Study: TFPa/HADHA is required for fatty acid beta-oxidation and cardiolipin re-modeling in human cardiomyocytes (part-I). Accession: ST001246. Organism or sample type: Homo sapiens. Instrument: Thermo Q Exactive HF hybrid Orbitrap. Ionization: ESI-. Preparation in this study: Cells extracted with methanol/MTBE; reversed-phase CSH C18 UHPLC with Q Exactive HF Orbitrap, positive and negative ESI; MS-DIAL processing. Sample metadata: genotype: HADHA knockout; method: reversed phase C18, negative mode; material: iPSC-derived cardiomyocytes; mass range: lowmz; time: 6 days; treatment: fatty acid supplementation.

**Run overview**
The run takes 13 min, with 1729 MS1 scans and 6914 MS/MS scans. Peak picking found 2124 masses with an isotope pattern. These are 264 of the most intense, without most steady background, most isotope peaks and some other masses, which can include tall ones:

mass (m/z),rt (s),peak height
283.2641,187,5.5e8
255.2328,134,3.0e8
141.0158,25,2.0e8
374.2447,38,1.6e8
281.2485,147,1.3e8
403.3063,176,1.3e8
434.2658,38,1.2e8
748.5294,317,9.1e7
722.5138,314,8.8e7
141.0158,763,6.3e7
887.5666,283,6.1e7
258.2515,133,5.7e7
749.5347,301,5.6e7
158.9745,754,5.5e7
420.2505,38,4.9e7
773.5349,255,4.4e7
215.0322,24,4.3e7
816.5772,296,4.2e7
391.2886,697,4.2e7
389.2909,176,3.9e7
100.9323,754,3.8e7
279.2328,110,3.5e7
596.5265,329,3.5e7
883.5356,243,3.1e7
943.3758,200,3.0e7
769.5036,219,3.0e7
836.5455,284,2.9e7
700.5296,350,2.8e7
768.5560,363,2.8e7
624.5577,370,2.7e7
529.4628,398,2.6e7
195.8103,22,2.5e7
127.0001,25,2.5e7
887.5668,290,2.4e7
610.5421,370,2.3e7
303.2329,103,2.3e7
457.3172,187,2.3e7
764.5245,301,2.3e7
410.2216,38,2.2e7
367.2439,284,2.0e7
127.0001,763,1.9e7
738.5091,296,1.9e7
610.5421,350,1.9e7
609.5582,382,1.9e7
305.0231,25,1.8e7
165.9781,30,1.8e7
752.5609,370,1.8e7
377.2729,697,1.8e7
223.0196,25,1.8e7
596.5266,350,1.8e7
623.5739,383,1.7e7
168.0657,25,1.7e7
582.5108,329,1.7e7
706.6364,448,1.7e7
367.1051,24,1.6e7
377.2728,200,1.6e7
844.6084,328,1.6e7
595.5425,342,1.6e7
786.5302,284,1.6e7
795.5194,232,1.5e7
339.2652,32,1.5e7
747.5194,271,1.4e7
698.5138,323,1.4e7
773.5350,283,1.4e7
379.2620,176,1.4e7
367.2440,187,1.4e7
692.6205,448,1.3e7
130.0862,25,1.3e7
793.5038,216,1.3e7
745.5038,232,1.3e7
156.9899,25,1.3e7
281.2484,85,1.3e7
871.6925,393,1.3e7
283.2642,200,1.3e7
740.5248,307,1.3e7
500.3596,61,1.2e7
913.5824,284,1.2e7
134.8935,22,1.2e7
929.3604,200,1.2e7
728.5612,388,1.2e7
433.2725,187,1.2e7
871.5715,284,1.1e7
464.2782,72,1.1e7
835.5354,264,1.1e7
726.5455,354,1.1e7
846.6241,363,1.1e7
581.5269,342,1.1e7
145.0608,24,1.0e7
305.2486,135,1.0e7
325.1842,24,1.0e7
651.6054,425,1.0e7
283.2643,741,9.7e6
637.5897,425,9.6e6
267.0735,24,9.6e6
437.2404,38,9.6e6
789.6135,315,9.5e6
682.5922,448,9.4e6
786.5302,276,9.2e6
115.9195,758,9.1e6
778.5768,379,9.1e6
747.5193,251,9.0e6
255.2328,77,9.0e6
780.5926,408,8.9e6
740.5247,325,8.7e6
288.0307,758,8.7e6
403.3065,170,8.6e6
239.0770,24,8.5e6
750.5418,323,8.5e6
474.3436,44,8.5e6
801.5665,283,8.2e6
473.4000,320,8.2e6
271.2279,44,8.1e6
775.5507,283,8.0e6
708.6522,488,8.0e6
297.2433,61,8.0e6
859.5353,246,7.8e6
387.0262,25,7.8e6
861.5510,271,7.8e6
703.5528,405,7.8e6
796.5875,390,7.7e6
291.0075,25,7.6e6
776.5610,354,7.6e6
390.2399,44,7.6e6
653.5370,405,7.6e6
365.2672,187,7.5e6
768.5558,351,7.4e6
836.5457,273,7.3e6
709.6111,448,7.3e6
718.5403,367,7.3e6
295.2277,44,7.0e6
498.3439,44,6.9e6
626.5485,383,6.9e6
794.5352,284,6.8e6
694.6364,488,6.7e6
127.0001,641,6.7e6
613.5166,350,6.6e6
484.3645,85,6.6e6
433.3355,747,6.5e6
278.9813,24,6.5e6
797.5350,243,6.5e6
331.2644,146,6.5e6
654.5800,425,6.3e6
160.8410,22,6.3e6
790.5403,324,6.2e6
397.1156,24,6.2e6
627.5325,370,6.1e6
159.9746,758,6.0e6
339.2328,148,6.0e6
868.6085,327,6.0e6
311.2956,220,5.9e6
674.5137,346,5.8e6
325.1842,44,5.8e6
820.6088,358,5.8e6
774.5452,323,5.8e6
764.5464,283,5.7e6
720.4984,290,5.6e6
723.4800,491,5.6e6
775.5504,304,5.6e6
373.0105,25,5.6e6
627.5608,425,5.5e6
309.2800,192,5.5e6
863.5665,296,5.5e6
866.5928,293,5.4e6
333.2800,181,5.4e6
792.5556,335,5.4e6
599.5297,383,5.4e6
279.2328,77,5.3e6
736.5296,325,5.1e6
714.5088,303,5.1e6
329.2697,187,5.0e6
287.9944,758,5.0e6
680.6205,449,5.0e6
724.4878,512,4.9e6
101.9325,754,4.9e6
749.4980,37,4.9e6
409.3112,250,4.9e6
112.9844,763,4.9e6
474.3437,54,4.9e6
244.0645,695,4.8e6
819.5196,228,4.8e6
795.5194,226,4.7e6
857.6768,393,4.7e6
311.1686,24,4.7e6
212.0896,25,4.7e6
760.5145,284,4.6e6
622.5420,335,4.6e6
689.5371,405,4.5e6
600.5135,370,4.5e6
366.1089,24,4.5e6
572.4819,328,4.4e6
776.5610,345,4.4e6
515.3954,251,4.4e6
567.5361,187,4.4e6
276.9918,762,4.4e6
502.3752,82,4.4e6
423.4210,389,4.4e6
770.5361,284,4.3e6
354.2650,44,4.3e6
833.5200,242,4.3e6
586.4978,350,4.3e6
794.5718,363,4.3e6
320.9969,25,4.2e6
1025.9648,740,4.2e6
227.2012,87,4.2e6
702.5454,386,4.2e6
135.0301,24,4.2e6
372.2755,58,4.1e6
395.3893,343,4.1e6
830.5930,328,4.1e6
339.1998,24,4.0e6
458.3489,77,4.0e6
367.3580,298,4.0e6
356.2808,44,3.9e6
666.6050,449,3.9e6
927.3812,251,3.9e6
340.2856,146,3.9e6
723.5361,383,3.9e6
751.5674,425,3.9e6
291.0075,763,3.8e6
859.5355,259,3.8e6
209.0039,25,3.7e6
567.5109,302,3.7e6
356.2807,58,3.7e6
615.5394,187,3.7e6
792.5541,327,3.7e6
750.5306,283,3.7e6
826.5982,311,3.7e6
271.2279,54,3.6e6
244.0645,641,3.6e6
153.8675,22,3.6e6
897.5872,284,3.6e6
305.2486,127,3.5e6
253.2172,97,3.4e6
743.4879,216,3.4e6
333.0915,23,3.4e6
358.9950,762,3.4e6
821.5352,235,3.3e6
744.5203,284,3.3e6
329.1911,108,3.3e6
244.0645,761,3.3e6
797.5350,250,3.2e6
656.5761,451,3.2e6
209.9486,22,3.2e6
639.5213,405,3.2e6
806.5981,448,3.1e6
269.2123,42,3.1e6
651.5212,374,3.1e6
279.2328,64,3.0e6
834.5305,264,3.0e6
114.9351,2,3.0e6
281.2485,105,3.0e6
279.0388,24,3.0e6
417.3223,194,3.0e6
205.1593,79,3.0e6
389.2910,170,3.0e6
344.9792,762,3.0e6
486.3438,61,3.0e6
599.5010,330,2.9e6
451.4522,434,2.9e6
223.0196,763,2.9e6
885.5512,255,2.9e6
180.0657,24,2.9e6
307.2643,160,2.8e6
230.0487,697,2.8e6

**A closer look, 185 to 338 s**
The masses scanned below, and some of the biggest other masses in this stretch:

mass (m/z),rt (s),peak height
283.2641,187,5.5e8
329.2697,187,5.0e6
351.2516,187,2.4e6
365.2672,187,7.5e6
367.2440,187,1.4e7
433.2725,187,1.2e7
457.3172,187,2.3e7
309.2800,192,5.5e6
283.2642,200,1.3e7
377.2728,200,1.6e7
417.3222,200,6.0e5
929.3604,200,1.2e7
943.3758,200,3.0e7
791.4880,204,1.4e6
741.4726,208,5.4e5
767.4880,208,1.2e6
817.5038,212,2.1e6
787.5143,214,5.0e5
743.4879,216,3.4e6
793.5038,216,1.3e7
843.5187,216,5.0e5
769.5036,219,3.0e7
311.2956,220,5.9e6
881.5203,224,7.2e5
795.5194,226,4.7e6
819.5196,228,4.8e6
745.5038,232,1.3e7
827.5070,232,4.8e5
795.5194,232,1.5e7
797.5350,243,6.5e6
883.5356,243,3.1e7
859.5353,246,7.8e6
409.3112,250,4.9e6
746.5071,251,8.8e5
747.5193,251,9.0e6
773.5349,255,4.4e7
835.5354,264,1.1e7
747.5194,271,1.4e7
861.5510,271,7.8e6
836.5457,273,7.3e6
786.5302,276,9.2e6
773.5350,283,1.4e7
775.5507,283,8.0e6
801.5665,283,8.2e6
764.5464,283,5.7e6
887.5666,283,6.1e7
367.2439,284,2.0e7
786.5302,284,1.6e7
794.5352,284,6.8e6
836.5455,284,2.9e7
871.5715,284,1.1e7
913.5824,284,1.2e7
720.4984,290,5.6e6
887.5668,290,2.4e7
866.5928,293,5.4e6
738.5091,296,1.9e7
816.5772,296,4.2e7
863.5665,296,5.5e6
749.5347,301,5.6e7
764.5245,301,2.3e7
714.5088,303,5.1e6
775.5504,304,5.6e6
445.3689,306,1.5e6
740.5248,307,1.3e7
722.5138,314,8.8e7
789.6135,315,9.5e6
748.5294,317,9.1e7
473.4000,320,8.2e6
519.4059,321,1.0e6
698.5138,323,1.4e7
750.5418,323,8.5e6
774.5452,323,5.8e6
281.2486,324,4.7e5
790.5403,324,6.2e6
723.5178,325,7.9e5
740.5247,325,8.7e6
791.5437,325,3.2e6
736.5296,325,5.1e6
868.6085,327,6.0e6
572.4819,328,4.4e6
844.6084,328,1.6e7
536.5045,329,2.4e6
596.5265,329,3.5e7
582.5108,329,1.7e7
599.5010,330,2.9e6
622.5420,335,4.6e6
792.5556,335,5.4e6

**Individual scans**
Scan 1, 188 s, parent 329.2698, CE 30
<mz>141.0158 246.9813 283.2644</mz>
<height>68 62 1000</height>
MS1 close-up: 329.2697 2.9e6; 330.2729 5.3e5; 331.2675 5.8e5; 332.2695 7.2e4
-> Ion formula C19H37O4-; adduct and structure open. Estimated probability 0.95.
Annotated peaks: 283.2644 C18H35O2- (loss of CH2O2)

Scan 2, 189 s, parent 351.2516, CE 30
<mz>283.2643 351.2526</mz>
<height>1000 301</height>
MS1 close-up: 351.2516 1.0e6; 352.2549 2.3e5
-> Elutes with scan 1, and together they fit one molecule, C18H36O2, as [M+HCOO]- there and [M-H+HCOONa]- here. So this ion is probably C19H36NaO4-.
Annotated peaks: 283.2643 C18H35O2- (loss of CHNaO2); 351.2526 precursor

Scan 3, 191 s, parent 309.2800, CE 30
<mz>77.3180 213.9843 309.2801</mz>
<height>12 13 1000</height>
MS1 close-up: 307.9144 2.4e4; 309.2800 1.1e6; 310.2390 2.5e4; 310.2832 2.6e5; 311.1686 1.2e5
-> Ion formula C20H37O2-; adduct and structure open. This scan alone may not settle the call.

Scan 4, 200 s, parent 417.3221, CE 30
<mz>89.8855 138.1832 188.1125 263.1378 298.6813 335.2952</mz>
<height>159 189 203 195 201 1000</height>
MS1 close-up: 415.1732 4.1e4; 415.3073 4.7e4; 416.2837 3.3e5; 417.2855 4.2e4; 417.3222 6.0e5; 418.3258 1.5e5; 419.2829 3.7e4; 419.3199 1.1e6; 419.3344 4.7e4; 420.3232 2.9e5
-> Candidate ion formulas, none certain: C23H45O6- 0.09. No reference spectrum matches.

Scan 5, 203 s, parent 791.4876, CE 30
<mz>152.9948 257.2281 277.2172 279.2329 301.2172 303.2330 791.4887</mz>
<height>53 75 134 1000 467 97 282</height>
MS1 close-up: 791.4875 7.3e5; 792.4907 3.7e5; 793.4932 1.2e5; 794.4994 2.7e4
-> Level 3: PG 18:2_20:5 | C44H73O10P | [M-H]-. Double-bond positions are not determined.
Annotated peaks: 257.2281 C19H29-; 277.2172 C18H29O2-; 279.2329 C18H31O2-; 301.2172 C20H29O2-; 303.2330 C20H31O2-; 791.4887 precursor

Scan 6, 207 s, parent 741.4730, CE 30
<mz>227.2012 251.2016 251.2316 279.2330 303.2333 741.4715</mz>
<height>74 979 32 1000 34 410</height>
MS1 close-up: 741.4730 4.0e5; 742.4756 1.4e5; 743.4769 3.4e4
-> [M-H]- of PG 16:2_18:2, C40H71O10P (rule-based lipid annotation).
Annotated peaks: 227.2012 C14H27O2-; 251.2016 C16H27O2-; 279.2330 C18H31O2-; 741.4715 precursor

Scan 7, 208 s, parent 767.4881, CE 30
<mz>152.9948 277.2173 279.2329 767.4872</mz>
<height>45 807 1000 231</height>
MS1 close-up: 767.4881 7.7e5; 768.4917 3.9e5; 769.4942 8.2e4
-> Lipid: PG 18:2_18:3 (C42H73O10P, [M-H]-). Double-bond positions are not determined.
Annotated peaks: 152.9948 C3H6O5P-; 277.2173 C18H29O2-; 279.2329 C18H31O2-; 767.4872 precursor

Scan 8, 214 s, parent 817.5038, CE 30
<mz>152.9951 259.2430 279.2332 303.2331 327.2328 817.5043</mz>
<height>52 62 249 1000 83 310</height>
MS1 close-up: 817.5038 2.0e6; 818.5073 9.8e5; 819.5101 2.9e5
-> Fragments are those of a phosphatidylglycerol (or its isomer BMP). Mass fits PG 20:4_20:4, C46H75O10P, as [M-H]-. Chain lengths come from the fragments; sn-positions and double-bond positions are open.
Annotated peaks: 152.9951 C3H6O5P-; 259.2430 C19H31-; 279.2332 C18H31O2-; 303.2331 C20H31O2-; 327.2328 C22H31O2-; 817.5043 precursor

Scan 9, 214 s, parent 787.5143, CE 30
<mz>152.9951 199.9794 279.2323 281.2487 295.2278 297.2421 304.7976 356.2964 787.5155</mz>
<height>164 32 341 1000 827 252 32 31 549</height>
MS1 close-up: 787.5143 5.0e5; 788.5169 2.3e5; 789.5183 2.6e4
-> Likely formula C42H77O11P ([M-H]-, ion C42H76O11P-). Estimated probability 1.00. Likely class: Glycerophospholipids.
Annotated peaks: 152.9951 C3H6O5P-; 279.2323 C18H31O2-; 281.2487 C18H33O2-; 295.2278 C18H31O3-; 787.5155 precursor

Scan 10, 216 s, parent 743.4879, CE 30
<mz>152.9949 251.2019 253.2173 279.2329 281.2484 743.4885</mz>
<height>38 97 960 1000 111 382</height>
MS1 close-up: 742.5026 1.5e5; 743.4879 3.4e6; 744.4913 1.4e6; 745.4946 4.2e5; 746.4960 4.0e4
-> Fragments are those of a phosphatidylglycerol (or its isomer BMP). Mass fits PG 16:1_18:2, C40H73O10P, as [M-H]-.
Annotated peaks: 251.2019 C16H27O2-; 253.2173 C16H29O2-; 279.2329 C18H31O2-; 281.2484 C18H33O2-; 743.4885 precursor

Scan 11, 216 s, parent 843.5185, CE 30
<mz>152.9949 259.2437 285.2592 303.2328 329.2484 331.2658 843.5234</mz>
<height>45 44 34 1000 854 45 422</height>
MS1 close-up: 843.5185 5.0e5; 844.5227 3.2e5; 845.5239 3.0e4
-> Lipid: PG 20:4_22:5 (C48H77O10P, [M-H]-). Double-bond positions are not determined.
Annotated peaks: 152.9949 C3H6O5P-; 259.2437 C19H31-; 303.2328 C20H31O2-; 329.2484 C22H33O2-; 843.5234 precursor

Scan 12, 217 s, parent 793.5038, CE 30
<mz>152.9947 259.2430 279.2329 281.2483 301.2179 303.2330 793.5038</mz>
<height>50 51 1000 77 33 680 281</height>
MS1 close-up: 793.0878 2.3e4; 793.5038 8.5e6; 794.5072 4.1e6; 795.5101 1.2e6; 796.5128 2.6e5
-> phosphatidylglycerol (or its isomer BMP); PG 18:2_20:4; C44H75O10P; [M-H]-.
Annotated peaks: 259.2430 C19H31-; 279.2329 C18H31O2-; 281.2483 C18H33O2-; 303.2330 C20H31O2-; 793.5038 precursor

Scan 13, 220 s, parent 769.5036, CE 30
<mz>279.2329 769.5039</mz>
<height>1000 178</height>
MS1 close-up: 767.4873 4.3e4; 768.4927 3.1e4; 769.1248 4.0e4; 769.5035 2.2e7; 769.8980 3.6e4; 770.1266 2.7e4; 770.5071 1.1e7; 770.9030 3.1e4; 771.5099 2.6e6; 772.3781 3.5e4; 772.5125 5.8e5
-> [M-H]- of PG 18:2_18:2, C42H75O10P (rule-based lipid annotation).
Annotated peaks: 279.2329 C18H31O2-; 769.5039 precursor

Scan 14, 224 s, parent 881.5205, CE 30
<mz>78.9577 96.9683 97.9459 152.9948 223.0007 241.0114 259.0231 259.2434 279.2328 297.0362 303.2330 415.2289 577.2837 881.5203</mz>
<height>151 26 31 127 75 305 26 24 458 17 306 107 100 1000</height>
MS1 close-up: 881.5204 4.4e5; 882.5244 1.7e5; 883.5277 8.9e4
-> The fragments point to phosphatidylinositol: PI 18:2_20:4, C47H79O13P, [M-H]-.
Annotated peaks: 152.9948 C3H6O5P-; 223.0007 C6H8O7P-; 241.0114 C6H10O8P-; 259.0231 C6H12O9P-; 259.2434 C19H31-; 279.2328 C18H31O2-; 303.2330 C20H31O2-; 415.2289 C28H31O3-; 881.5203 precursor

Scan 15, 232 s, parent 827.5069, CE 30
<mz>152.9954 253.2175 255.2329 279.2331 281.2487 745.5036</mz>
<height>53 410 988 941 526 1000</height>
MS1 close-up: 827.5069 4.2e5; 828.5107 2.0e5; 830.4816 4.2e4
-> No formula scored well. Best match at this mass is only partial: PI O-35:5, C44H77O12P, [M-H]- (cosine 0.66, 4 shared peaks).

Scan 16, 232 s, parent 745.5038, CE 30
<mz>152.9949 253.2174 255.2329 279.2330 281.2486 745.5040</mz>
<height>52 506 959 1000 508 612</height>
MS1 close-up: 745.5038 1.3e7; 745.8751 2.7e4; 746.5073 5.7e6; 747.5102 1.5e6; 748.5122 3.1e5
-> Fragments are those of a phosphatidylglycerol (or its isomer BMP). Mass fits PG 34:2, C40H75O10P, as [M-H]-.
Annotated peaks: 152.9949 C3H6O5P-; 253.2174 C16H29O2-; 255.2329 C16H31O2-; 279.2330 C18H31O2-; 281.2486 C18H33O2-; 745.5040 precursor

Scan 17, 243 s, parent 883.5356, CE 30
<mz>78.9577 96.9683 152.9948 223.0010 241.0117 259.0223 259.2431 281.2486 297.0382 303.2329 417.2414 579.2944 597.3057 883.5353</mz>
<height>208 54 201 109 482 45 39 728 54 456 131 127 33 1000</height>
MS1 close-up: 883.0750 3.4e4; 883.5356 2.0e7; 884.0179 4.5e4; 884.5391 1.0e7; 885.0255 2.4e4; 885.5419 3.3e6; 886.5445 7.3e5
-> Lipid: PI 18:1_20:4 (C47H81O13P, [M-H]-).
Annotated peaks: 152.9948 C3H6O5P-; 223.0010 C6H8O7P-; 241.0117 C6H10O8P-; 259.0223 C6H12O9P-; 259.2431 C19H31-; 281.2486 C18H33O2-; 297.0382 C9H14O9P-; 303.2329 C20H31O2-; 417.2414 C21H38O6P-; 579.2944 C27H48O11P-; 597.3057 C27H50O12P-; 883.5353 precursor

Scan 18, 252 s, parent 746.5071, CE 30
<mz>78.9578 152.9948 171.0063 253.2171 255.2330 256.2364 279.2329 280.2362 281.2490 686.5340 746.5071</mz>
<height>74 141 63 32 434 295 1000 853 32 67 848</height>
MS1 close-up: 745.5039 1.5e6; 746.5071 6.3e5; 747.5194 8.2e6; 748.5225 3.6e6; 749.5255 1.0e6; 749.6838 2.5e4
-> Best ion formula, uncertain: C40H74O10P-.

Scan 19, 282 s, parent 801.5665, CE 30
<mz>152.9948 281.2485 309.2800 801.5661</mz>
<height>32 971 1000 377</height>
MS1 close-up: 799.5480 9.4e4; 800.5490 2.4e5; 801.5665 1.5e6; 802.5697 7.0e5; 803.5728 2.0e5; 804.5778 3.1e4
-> The fragments point to phosphatidylglycerol (or its isomer BMP): PG 18:1_20:1, C44H83O10P, [M-H]-.
Annotated peaks: 281.2485 C18H33O2-; 309.2800 C20H37O2-; 801.5661 precursor

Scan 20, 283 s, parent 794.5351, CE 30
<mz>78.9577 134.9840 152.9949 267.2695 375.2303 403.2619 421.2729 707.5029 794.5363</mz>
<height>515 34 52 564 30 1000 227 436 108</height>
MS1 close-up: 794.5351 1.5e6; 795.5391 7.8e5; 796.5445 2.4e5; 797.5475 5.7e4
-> Ion formula C44H77NO9P-; adduct and structure open. Estimated probability 0.99.
Annotated peaks: 152.9949 C3H6O5P-; 267.2695 C18H35O-; 403.2619 C21H40O5P-; 421.2729 C21H42O6P-; 707.5029 C41H72O7P- (loss of C3H5NO2); 794.5363 precursor

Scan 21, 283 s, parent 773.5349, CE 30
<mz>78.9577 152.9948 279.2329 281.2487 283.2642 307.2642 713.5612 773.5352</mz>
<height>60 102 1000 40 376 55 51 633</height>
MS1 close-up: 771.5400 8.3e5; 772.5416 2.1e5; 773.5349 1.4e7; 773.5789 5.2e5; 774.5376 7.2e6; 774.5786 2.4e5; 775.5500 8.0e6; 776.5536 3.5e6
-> Level 3: PG 18:0_18:2 | C42H79O10P | [M-H]-.
Annotated peaks: 152.9948 C3H6O5P-; 279.2329 C18H31O2-; 281.2487 C18H33O2-; 283.2642 C18H35O2-; 307.2642 C20H35O2-; 773.5352 precursor

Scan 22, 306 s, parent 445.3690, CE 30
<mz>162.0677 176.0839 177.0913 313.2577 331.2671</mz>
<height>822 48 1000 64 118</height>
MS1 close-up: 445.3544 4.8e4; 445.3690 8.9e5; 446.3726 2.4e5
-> Candidate ion formulas, none certain: C23H50N4O2P- 0.31. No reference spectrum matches.

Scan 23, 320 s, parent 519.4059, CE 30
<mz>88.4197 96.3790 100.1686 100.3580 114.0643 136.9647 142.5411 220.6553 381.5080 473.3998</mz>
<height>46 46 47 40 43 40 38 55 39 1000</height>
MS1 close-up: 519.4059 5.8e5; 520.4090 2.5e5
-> Ion formula C32H55O5-; adduct and structure open. Estimated probability 0.96.
Annotated peaks: 473.3998 C31H53O3- (loss of CH2O2)

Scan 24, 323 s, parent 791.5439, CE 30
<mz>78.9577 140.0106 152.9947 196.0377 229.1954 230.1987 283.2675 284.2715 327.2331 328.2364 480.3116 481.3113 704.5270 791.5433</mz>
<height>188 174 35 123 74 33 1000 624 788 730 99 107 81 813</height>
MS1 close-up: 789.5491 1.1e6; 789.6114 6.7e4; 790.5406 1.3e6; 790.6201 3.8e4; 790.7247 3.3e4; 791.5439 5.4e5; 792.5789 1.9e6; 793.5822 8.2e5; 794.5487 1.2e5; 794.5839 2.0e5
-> Ion formula C45H77NO8P-; adduct and structure open. What was isolated is the M+1 isotope of that ion.

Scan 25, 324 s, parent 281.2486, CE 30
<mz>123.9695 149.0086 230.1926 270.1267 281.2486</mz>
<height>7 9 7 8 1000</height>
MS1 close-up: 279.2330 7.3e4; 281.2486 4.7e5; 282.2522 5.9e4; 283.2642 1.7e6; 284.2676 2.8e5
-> Ion formula C18H33O2-; adduct and structure open. Possibly formed in the source.

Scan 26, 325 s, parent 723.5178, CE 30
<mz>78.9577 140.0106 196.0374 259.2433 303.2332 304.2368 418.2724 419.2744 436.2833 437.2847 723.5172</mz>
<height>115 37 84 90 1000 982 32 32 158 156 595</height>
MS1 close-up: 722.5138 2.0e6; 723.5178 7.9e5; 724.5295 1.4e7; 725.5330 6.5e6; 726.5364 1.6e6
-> Ion formula C41H73NO7P-; adduct and structure open. What was isolated is the M+1 isotope of that ion.

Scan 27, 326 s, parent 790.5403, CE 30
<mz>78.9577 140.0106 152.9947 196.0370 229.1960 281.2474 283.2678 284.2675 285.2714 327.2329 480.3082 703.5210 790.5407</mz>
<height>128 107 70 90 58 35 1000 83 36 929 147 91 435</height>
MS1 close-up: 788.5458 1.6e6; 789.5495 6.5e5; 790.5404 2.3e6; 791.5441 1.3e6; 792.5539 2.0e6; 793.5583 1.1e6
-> Ion formula C45H77NO8P-; adduct and structure open. Estimated probability 1.00. Likely class: Glycerophospholipids.
Annotated peaks: 140.0106 C6H4O4-•; 196.0370 C5H11NO5P-; 229.1960 C17H25-; 327.2329 C22H31O2-; 480.3082 C23H47NO7P-; 790.5407 precursor

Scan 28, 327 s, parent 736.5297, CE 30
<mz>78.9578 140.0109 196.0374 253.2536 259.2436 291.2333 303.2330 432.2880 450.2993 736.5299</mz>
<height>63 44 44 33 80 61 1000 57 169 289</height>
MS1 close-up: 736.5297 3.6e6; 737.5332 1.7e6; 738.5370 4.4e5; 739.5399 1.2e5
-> Best ion formula, uncertain: C42H75NO7P-.
Annotated peaks: 140.0109 C2H7NO4P-; 196.0374 C5H11NO5P-; 259.2436 C19H31-; 291.2333 C19H31O2-; 303.2330 C20H31O2-; 432.2880 C22H43NO5P-; 450.2993 C22H45NO6P-; 736.5299 precursor

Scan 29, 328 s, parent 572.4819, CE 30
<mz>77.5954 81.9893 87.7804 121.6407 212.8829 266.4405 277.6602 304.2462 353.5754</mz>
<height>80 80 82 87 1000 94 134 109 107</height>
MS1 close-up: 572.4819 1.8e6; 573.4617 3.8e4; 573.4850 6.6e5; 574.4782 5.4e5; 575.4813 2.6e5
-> Ion formula C34H67ClNO3-; adduct and structure open. This ion alone may not settle the call. Some main peaks are unassigned, so the spectrum may be mixed.

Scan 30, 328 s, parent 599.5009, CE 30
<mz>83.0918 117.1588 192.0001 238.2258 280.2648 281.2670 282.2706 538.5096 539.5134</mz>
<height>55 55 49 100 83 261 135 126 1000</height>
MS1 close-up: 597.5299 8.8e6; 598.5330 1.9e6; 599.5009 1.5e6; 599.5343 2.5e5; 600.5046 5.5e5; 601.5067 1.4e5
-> Elutes with scan 29, and together they fit one molecule, C34H67NO3, as [M+Cl]- there and [M+NO3]- here. Without that clue: Reads as inorganic or metal-containing ion. This scan alone may not settle the call. Estimated probability 0.78.

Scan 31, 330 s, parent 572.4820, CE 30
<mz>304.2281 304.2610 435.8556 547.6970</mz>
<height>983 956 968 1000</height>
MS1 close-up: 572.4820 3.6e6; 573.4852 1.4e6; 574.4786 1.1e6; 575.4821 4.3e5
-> Ion formula C34H67ClNO3-; adduct and structure open. This ion alone may not settle the call. Some main peaks are unassigned, so the spectrum may be mixed.

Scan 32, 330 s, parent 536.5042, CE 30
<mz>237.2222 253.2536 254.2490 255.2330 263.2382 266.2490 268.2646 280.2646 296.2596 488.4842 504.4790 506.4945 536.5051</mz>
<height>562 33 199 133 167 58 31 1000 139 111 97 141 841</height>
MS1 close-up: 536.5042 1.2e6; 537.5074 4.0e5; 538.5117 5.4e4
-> Elutes with scan 29, and the two masses fit one molecule, C34H67NO3, as [M+Cl]- there and [M-H]- here. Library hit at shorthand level: Cer 34:1;O2 | C34H67NO3 | [M-H]-.
Annotated peaks: 237.2222 C16H29O-; 254.2490 C16H32NO-; 255.2330 C16H31O2-; 263.2382 C18H31O-; 280.2646 C18H34NO-; 296.2596 C18H34NO2-; 488.4842 C33H62NO- (loss of CH4O2); 504.4790 C33H62NO2- (loss of CH4O); 506.4945 C33H64NO2- (loss of CH2O); 536.5051 precursor

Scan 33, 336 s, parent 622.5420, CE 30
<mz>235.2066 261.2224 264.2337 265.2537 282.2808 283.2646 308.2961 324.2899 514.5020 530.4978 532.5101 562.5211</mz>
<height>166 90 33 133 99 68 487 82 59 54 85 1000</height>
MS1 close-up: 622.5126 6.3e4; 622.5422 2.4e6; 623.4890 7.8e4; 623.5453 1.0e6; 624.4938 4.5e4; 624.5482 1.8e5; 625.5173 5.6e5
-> A weak lead: Cer 36:2;O2, C36H69NO3, [M+CH3COO]-. Estimated probability 0.65.
Annotated peaks: 235.2066 C16H27O-; 261.2224 C18H29O-; 265.2537 C18H33O-; 282.2808 C18H36NO-; 283.2646 C18H35O2-; 308.2961 C20H38NO-; 324.2899 C20H38NO2-; 532.5101 C35H66NO2- (loss of C3H6O3); 562.5211 C36H68NO3- (loss of C2H4O2)

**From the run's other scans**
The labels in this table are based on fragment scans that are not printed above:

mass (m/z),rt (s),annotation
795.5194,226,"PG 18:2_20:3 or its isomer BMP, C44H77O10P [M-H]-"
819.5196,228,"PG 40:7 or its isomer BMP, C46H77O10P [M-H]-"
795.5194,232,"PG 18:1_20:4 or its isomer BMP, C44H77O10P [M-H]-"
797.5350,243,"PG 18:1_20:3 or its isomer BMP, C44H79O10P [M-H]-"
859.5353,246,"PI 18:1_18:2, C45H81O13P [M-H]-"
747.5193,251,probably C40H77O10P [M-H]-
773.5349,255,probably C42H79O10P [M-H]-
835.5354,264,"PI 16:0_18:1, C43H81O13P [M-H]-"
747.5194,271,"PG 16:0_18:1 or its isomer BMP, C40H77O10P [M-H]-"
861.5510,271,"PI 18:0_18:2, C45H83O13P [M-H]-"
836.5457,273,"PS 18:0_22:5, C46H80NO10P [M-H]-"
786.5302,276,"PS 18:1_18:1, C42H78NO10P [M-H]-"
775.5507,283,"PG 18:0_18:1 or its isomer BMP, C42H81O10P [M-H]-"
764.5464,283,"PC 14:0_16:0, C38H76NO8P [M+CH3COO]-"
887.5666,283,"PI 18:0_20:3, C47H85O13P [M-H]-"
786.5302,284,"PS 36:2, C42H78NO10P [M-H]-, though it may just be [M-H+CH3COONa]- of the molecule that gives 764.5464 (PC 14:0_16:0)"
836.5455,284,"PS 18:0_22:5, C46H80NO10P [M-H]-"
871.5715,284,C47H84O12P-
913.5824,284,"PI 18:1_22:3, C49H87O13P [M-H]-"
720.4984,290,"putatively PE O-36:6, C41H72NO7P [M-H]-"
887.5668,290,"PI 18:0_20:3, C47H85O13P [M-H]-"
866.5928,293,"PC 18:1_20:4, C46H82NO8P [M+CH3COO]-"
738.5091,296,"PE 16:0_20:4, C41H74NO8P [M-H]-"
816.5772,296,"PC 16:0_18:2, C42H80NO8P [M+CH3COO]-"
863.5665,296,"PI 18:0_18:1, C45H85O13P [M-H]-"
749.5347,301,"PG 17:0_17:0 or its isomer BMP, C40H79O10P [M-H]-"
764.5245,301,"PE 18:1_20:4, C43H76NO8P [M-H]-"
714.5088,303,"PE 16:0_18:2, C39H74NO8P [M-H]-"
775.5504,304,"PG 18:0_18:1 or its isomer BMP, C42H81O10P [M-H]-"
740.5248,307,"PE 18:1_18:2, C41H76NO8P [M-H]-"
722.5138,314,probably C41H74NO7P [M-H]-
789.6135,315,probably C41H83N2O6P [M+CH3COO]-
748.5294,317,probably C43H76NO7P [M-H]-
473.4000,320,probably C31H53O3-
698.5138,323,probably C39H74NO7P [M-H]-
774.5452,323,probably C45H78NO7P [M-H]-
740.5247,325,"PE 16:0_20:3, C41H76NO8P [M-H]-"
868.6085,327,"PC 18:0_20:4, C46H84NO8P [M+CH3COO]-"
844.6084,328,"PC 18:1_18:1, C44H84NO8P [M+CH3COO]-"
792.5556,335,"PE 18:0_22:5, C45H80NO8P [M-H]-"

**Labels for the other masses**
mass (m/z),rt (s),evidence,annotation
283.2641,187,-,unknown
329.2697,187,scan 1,"C19H37O4-, which with 351.2516 and 365.2672 fits [M+HCOO]- of C18H36O2"
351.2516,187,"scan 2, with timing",probably [M-H+HCOONa]- of the molecule that gives 329.2697 (C18H36O2)
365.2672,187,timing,probably [M-H+CH3COONa]- of the molecule that gives 329.2697 (C18H36O2)
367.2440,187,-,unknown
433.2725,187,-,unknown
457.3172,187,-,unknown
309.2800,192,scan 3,probably C20H37O2-
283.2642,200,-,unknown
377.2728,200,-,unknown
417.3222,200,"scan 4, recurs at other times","unknown (perhaps background, or a peak's tail)"
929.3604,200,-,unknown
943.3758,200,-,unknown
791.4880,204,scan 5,"PG 18:2_20:5 or its isomer BMP, C44H73O10P [M-H]-"
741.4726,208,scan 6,"PG 16:2_18:2 or its isomer BMP, C40H71O10P [M-H]-"
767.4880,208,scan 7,"PG 18:2_18:3 or its isomer BMP, C42H73O10P [M-H]-"
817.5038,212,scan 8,"PG 20:4_20:4 or its isomer BMP, C46H75O10P [M-H]-"
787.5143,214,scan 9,probably C42H77O11P [M-H]-
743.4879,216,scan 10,"PG 16:1_18:2 or its isomer BMP, C40H73O10P [M-H]-"
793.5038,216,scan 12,"PG 18:2_20:4 or its isomer BMP, C44H75O10P [M-H]-"
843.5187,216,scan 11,"PG 20:4_22:5 or its isomer BMP, C48H77O10P [M-H]-"
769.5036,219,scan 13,"PG 18:2_18:2 or its isomer BMP, C42H75O10P [M-H]-"
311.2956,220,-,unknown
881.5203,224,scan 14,"PI 18:2_20:4, C47H79O13P [M-H]-"
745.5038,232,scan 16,"PG 34:2 or its isomer BMP, C40H75O10P [M-H]-"
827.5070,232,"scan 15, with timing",probably [M-H+CH3COONa]- of the molecule that gives 745.5038 (PG 34:2 or its isomer BMP)
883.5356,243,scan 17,"PI 18:1_20:4, C47H81O13P [M-H]-"
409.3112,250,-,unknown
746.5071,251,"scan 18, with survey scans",probably an isotope peak of 745.5038
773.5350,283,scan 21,"PG 18:0_18:2 or its isomer BMP, C42H79O10P [M-H]-"
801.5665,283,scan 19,"PG 18:1_20:1 or its isomer BMP, C44H83O10P [M-H]-"
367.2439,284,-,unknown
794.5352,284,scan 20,C44H77NO9P-
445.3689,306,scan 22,unknown
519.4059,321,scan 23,C32H55O5-
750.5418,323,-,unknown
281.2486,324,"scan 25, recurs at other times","probably C18H33O2- (perhaps background, or a peak's tail)"
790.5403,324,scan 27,C45H77NO8P-
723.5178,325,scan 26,perhaps an isotope peak of C41H73NO7P-
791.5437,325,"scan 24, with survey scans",probably an isotope peak of 790.5403
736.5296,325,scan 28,tentatively C42H75NO7P-
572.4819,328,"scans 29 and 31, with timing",probably [M+Cl]- of the molecule that gives 536.5045 (putatively Cer 34:1;O2)
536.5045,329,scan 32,"putatively Cer 34:1;O2, C34H67NO3 [M-H]-"
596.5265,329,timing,probably [M+CH3COO]- of the molecule that gives 536.5045 (putatively Cer 34:1;O2)
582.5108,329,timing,probably [M+HCOO]- of the molecule that gives 536.5045 (putatively Cer 34:1;O2)
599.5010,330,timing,probably [M+NO3]- of the molecule that gives 536.5045 (putatively Cer 34:1;O2)
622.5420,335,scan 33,"tentatively Cer 36:2;O2, C36H69NO3 [M+CH3COO]-"

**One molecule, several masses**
- At 187 s, 3 masses probably come from one molecule, C18H36O2: 329.2697 [M+HCOO]-, 351.2516 [M-H+HCOONa]- and 365.2672 [M-H+CH3COONa]-.
- At 232 s, 2 masses probably come from one molecule, PG 34:2 or its isomer BMP (C40H75O10P): 745.5038 [M-H]- and 827.5070 [M-H+CH3COONa]-.
- At 329 s, 5 masses probably come from one molecule, putatively Cer 34:1;O2 (C34H67NO3): 536.5045 [M-H]-, 582.5108 [M+HCOO]-, 596.5265 [M+CH3COO]-, 572.4819 [M+Cl]- and 599.5010 [M+NO3]-.